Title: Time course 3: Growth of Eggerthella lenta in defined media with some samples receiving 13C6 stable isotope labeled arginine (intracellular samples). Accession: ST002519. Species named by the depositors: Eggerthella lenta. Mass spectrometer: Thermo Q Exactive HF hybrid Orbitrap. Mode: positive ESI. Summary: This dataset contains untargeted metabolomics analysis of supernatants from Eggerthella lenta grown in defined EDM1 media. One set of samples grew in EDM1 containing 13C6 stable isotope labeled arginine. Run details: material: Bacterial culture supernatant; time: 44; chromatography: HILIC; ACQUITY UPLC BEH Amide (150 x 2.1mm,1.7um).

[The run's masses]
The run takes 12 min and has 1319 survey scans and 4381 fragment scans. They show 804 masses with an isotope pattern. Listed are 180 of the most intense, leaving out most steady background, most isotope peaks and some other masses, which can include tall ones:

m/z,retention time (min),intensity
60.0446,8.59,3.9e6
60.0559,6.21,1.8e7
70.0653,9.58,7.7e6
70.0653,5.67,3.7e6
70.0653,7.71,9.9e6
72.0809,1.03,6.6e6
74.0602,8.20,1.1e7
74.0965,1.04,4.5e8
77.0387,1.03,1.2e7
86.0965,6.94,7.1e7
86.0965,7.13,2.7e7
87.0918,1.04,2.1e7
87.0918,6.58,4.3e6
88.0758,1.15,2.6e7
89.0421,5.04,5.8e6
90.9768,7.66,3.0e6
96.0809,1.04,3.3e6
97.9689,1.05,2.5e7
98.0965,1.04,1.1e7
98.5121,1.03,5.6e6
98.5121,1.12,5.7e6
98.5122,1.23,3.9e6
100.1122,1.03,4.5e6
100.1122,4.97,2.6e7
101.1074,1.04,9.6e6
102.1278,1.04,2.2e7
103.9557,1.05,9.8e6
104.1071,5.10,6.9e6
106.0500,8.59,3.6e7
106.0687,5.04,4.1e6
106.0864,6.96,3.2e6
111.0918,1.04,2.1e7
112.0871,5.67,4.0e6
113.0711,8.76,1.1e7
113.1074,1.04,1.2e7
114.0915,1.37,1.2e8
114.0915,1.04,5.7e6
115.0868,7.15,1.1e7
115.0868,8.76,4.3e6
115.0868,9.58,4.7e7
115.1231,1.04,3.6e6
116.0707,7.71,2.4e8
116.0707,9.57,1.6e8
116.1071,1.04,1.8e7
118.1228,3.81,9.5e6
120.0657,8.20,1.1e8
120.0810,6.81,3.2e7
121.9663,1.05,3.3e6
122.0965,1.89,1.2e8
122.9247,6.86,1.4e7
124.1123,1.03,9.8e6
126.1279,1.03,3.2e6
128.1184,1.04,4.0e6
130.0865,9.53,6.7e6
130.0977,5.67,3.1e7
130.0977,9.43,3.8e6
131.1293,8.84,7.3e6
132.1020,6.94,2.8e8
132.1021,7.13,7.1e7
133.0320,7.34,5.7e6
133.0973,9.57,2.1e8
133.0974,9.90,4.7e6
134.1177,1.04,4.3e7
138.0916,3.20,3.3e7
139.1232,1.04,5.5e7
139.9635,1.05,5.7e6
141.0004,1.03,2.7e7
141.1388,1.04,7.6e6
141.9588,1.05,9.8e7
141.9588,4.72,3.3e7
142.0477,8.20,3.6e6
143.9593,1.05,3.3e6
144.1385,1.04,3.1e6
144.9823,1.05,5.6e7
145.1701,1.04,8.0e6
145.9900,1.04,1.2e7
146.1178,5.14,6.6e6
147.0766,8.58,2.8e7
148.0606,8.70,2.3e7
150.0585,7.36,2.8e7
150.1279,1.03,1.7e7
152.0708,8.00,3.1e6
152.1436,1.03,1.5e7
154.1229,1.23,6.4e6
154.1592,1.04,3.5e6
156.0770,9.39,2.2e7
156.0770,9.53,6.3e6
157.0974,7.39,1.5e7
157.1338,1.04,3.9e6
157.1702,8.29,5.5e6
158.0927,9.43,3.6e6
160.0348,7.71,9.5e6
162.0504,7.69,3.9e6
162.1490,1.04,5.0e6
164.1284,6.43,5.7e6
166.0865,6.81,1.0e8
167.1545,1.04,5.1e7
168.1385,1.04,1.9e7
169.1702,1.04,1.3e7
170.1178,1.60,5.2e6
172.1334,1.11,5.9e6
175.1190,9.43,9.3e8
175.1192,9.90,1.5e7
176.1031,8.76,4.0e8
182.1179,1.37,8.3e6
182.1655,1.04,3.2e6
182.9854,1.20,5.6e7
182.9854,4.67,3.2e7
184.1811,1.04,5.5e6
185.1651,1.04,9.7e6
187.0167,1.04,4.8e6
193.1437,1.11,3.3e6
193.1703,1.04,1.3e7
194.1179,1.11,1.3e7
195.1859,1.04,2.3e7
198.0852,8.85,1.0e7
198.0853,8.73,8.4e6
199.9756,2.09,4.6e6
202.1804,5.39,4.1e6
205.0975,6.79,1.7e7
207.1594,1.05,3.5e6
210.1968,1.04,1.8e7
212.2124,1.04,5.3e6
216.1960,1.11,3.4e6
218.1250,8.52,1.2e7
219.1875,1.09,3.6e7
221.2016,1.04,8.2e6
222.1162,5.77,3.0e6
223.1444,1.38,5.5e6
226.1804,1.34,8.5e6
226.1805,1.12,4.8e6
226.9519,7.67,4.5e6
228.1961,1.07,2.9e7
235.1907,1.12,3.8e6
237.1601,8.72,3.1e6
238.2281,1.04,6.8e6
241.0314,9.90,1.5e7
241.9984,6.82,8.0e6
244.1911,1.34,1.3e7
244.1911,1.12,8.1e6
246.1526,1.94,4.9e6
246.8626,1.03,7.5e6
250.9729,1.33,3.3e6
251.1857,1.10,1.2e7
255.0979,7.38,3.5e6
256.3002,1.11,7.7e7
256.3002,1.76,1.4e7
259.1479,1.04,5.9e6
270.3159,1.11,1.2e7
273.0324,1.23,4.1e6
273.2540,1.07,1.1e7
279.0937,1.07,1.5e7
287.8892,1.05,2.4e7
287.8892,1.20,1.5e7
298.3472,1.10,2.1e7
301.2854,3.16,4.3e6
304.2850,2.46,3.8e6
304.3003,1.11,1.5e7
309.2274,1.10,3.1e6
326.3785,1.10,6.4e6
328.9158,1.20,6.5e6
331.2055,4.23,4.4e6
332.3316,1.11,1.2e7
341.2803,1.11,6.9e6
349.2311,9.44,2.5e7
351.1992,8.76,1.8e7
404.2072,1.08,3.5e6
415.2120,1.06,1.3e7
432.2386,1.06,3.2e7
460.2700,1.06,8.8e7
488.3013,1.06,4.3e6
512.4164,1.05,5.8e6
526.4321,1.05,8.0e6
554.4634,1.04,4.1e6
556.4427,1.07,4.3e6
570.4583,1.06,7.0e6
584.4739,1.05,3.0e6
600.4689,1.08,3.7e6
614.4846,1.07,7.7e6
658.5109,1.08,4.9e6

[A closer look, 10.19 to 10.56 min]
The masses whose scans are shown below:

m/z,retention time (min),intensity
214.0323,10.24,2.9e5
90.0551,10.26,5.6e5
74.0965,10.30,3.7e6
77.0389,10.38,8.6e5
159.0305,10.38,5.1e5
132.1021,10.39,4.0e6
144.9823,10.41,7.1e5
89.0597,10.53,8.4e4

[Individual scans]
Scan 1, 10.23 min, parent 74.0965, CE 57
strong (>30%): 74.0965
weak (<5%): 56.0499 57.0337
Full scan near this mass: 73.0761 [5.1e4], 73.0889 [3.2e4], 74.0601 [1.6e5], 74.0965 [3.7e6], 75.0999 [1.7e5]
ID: Composition C4H12N+; not identified further.

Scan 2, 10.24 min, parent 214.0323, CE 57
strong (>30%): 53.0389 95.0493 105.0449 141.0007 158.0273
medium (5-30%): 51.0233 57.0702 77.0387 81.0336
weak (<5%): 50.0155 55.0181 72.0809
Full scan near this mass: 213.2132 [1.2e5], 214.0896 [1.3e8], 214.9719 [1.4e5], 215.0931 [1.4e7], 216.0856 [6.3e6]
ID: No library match. Formula: undetermined. The spectrum may be mixed.

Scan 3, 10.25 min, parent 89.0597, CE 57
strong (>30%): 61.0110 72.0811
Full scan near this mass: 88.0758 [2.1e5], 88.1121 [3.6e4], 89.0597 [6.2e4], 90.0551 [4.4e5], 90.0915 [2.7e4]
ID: Composition C4H9O2+; not identified further. This scan alone may not settle the call. Some main peaks are unassigned, so the spectrum may be mixed.

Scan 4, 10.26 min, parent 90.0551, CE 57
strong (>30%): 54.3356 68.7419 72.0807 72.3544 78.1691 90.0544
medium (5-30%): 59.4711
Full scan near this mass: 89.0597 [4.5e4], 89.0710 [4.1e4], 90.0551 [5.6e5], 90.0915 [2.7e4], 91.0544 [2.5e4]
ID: Composition C3H8NO2+; not identified further. This scan alone may not settle the call. Some main peaks are unassigned, so the spectrum may be mixed.

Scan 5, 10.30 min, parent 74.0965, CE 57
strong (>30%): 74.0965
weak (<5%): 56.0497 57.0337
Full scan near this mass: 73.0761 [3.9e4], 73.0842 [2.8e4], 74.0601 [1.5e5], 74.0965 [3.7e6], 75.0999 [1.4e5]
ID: Composition C4H12N+; not identified further.

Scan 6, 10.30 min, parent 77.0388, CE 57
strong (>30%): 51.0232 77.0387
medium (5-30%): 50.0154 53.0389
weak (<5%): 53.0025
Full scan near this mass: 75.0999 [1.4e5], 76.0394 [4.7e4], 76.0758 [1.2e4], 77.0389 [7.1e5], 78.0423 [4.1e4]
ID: Composition C6H5+; not identified further. Possibly formed in the source.
Peaks:
  50.0154: C4H2+•
  51.0232: C4H3+ loss of C2H2
  77.0387: precursor

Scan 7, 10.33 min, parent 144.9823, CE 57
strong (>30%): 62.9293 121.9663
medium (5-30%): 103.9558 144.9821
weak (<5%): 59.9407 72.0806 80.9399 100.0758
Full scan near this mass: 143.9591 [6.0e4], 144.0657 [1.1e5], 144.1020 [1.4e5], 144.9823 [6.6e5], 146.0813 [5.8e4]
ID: Reads as inorganic or metal-containing ion.

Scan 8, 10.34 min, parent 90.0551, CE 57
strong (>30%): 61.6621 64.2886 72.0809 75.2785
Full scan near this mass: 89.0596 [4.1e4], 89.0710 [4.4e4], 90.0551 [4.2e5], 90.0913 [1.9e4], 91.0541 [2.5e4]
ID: Composition C3H8NO2+; not identified further. This scan alone may not settle the call. Some main peaks are unassigned, so the spectrum may be mixed.

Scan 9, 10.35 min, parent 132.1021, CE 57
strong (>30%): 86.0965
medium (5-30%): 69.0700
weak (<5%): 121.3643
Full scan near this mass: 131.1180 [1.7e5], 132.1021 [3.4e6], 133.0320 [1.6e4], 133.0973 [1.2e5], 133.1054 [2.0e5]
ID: Tentatively Isoleucine, CCC(C)C(N)C(=O)O or a related isomer (C6H13NO2, [M+H]+). Class: Carboxylic acids and derivatives.
Peaks:
  69.0700: C5H9+ loss of CH5NO2
  86.0965: C5H12N+ loss of CH2O2

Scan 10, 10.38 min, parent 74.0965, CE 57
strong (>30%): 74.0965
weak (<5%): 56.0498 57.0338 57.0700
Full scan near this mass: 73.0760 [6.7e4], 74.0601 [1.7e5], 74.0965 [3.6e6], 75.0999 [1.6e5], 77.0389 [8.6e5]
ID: Tentative composition C4H12N+.

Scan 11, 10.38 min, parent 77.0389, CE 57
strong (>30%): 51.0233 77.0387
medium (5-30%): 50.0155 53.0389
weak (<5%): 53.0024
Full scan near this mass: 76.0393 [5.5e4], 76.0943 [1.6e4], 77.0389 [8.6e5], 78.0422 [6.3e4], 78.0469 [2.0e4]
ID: Composition C6H5+; not identified further. Possibly formed in the source.
Peaks:
  50.0155: C4H2+•
  51.0233: C4H3+ loss of C2H2
  77.0387: precursor

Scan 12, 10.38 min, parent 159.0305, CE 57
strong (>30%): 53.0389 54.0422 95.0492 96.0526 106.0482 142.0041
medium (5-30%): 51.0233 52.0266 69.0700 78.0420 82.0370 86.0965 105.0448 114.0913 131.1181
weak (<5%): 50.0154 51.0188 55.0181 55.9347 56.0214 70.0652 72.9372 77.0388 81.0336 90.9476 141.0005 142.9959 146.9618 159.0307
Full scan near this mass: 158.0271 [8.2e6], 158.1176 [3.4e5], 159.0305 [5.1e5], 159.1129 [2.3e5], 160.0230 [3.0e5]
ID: Composition C6H8NO2S+; not identified further. The selected precursor is its M+1 isotope peak.

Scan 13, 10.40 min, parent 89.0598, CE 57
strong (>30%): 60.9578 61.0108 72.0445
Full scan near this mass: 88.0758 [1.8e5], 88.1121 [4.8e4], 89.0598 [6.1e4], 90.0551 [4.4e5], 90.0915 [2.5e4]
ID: Composition C4H9O2+; not identified further. This scan alone may not settle the call. Some main peaks are unassigned, so the spectrum may be mixed.

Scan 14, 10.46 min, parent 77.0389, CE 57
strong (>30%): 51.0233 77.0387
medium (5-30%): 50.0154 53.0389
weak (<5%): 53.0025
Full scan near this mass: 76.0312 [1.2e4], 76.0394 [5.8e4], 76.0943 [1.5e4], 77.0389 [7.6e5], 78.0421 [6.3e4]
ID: Tentative composition C6H5+. Possibly formed in the source.
Peaks:
  50.0154: C4H2+•
  51.0233: C4H3+ loss of C2H2
  77.0387: precursor

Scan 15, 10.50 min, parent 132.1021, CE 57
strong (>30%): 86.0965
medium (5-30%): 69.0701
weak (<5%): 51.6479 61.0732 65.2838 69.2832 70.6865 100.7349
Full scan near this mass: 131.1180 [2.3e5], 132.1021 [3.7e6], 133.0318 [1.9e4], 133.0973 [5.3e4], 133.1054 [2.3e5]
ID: Ion C6H14NO2+, likely [M+H]+ of C6H13NO2; structure open. Class: Carboxylic acids and derivatives.
Possible structures for C6H13NO2 [M+H]+ (probability):
  Leucine, CC(C)CC(N)C(=O)O: 32%
  Isoleucine, CCC(C)C(N)C(=O)O: 10%
  Norleucine, CCCCC(N)C(=O)O: 4%
  not listed: 54%
Peaks:
  69.0701: C5H9+ loss of CH5NO2
  86.0965: C5H12N+ loss of CH2O2

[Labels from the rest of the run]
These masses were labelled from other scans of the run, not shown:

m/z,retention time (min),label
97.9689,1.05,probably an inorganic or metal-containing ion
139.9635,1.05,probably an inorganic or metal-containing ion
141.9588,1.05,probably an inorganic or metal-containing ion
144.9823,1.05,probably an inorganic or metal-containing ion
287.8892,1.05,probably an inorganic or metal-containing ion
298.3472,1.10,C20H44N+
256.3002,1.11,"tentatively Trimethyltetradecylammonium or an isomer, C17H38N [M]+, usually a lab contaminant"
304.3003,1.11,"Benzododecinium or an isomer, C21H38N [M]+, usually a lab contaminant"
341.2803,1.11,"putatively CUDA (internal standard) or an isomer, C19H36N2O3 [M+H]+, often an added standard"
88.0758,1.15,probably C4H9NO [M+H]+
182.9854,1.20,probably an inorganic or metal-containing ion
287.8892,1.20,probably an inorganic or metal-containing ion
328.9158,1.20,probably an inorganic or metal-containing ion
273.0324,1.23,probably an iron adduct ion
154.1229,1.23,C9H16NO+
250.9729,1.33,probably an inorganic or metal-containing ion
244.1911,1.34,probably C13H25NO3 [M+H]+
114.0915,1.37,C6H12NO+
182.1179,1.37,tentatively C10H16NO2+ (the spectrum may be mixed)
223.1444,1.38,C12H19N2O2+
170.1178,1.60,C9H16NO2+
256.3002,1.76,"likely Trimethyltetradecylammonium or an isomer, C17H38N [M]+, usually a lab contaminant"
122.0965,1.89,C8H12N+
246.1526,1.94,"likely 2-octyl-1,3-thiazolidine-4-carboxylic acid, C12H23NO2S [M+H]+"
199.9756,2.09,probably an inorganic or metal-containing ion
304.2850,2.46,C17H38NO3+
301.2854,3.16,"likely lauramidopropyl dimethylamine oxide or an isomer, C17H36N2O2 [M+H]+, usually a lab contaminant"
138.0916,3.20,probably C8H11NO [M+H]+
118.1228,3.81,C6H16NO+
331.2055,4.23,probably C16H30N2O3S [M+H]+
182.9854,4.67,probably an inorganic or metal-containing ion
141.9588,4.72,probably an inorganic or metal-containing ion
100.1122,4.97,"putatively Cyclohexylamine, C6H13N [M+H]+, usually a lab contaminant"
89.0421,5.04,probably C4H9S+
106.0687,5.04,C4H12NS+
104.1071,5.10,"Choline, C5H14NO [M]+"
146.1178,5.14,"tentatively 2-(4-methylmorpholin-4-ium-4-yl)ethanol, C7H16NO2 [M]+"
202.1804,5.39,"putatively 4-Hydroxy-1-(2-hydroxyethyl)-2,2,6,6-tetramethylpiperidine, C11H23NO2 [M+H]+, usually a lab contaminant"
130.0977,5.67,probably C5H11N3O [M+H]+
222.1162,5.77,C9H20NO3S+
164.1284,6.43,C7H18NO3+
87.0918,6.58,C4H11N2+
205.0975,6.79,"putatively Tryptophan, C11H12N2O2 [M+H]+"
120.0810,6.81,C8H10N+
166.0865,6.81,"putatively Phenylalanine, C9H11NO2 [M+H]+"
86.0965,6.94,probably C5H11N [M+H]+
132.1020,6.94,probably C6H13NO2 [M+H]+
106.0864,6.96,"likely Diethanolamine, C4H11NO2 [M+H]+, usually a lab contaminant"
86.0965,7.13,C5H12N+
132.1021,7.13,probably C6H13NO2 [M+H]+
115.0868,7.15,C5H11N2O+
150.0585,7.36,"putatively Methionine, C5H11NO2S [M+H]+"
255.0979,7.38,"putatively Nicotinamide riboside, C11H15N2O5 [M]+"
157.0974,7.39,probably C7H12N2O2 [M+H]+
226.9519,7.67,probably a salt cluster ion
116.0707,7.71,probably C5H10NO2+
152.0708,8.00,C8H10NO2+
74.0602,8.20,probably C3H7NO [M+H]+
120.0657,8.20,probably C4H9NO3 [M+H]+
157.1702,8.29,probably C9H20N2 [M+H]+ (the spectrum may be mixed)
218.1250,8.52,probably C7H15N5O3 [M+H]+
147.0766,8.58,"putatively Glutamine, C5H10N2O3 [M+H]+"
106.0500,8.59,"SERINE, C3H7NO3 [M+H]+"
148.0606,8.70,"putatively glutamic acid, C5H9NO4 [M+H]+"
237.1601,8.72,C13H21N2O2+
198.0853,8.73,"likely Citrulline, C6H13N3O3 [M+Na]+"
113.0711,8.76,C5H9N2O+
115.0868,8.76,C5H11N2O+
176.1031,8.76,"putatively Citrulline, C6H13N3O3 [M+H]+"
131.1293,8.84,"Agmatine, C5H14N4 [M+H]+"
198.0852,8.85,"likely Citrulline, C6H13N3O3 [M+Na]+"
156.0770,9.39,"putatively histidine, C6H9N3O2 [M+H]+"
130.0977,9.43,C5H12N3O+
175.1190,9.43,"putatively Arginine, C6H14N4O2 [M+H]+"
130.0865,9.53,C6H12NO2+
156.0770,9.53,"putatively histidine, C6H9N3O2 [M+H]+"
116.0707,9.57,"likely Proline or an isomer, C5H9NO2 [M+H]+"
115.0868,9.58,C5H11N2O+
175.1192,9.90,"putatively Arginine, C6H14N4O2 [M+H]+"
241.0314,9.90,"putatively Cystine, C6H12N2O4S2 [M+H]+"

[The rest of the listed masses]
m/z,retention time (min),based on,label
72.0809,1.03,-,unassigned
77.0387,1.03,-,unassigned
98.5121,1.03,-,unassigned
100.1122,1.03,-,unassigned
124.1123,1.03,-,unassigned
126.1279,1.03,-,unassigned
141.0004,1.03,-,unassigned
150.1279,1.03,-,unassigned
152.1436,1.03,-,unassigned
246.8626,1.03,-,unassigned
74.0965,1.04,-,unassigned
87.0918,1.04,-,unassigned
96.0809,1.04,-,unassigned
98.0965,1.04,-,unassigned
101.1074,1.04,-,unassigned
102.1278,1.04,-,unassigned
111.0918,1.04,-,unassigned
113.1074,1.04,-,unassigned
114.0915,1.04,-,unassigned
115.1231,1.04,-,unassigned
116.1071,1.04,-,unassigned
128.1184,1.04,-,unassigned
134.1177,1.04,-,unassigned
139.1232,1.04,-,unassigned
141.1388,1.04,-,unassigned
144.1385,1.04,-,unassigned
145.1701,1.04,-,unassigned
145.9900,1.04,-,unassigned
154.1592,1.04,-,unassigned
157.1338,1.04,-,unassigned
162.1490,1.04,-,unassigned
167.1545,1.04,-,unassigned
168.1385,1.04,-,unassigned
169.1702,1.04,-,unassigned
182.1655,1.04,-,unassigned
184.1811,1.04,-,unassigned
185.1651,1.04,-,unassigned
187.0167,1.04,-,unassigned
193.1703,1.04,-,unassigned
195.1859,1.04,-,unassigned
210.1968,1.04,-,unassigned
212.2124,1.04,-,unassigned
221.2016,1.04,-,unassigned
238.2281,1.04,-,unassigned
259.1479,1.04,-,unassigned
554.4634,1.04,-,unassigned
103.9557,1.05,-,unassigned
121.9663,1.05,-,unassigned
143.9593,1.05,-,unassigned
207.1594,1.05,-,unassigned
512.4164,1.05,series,"probably an ethoxylated polymer, one of a series 44.026 Da apart in neutral mass"
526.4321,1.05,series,"probably an ethoxylated polymer, one of a series 44.026 Da apart in neutral mass"
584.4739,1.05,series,"probably an ethoxylated polymer, one of a series 44.026 Da apart in neutral mass"
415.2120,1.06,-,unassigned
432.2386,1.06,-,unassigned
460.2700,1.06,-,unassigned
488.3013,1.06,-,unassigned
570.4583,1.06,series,"probably an ethoxylated polymer, one of a series 44.026 Da apart in neutral mass"
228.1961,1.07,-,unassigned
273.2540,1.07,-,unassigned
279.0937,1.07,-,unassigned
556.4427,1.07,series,"probably an ethoxylated polymer, one of a series 44.026 Da apart in neutral mass"
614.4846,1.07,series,"probably an ethoxylated polymer, one of a series 44.026 Da apart in neutral mass"
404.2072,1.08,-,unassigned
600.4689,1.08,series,"probably an ethoxylated polymer, one of a series 44.026 Da apart in neutral mass"
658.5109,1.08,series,"probably an ethoxylated polymer, one of a series 44.026 Da apart in neutral mass"
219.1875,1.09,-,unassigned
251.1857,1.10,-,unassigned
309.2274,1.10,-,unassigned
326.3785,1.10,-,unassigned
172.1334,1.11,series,"probably an ethoxylated polymer, one of a series 44.026 Da apart in neutral mass"
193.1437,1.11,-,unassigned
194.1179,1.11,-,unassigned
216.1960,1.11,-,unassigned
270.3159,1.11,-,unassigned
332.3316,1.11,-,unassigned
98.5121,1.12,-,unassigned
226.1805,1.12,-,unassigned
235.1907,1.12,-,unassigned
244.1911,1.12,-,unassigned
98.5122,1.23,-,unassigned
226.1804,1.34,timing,probably [M+H-H2O]+ of the molecule that gives 244.1911 (C13H25NO3)
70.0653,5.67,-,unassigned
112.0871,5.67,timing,probably [M+H-H2O]+ of the molecule that gives 130.0977 (C5H11N3O)
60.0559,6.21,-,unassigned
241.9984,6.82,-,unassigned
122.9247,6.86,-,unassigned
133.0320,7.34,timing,probably [M+H-NH3]+ of the molecule that gives 150.0585 (putatively Methionine)
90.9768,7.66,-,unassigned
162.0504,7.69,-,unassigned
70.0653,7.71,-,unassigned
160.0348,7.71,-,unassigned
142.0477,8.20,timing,probably [M+Na]+ of the molecule that gives 120.0657 (C4H9NO3)
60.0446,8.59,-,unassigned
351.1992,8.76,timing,probably [2M+H]+ of the molecule that gives 176.1031 (putatively Citrulline)
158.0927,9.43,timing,probably [M+H-NH3]+ of the molecule that gives 175.1190 (putatively Arginine)
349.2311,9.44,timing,probably [2M+H]+ of the molecule that gives 175.1190 (putatively Arginine)
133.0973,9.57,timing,probably [M+NH4]+ of the molecule that gives 116.0707 (likely Proline or an isomer)
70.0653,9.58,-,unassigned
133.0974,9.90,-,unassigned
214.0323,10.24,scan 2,unassigned
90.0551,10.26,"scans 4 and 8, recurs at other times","probably C3H8NO2+ (the spectrum may be mixed) (perhaps background, or a peak's tail)"
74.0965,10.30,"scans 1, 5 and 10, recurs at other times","probably C4H12N+ (perhaps background, or a peak's tail)"
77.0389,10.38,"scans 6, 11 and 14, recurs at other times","C6H5+ (perhaps background, or a peak's tail)"
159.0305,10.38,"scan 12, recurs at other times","perhaps an isotope peak of C6H8NO2S+ (perhaps background, or a peak's tail)"
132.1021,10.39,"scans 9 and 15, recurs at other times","tentatively Isoleucine or an isomer, C6H13NO2 [M+H]+ (perhaps background, or a peak's tail)"
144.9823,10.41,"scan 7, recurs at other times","probably an inorganic or metal-containing ion (perhaps background, or a peak's tail)"
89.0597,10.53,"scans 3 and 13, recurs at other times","probably C4H9O2+ (the spectrum may be mixed) (perhaps background, or a peak's tail)"

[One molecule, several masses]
- At 1.34 min, 2 masses probably come from one molecule, C13H25NO3: 244.1911 [M+H]+ and 226.1804 [M+H-H2O]+.
- At 5.67 min, 2 masses probably come from one molecule, C5H11N3O: 130.0977 [M+H]+ and 112.0871 [M+H-H2O]+.
- At 7.36 min, 2 masses probably come from one molecule, putatively Methionine (C5H11NO2S): 150.0585 [M+H]+ and 133.0320 [M+H-NH3]+.
- At 8.20 min, 2 masses probably come from one molecule, C4H9NO3: 120.0657 [M+H]+ and 142.0477 [M+Na]+.
- At 8.76 min, 2 masses probably come from one molecule, putatively Citrulline (C6H13N3O3): 176.1031 [M+H]+ and 351.1992 [2M+H]+.
- At 9.43 min, 3 masses probably come from one molecule, putatively Arginine (C6H14N4O2): 175.1190 [M+H]+, 349.2311 [2M+H]+ and 158.0927 [M+H-NH3]+.
- At 9.57 min, 2 masses probably come from one molecule, likely Proline or an isomer (C5H9NO2): 116.0707 [M+H]+ and 133.0973 [M+NH4]+.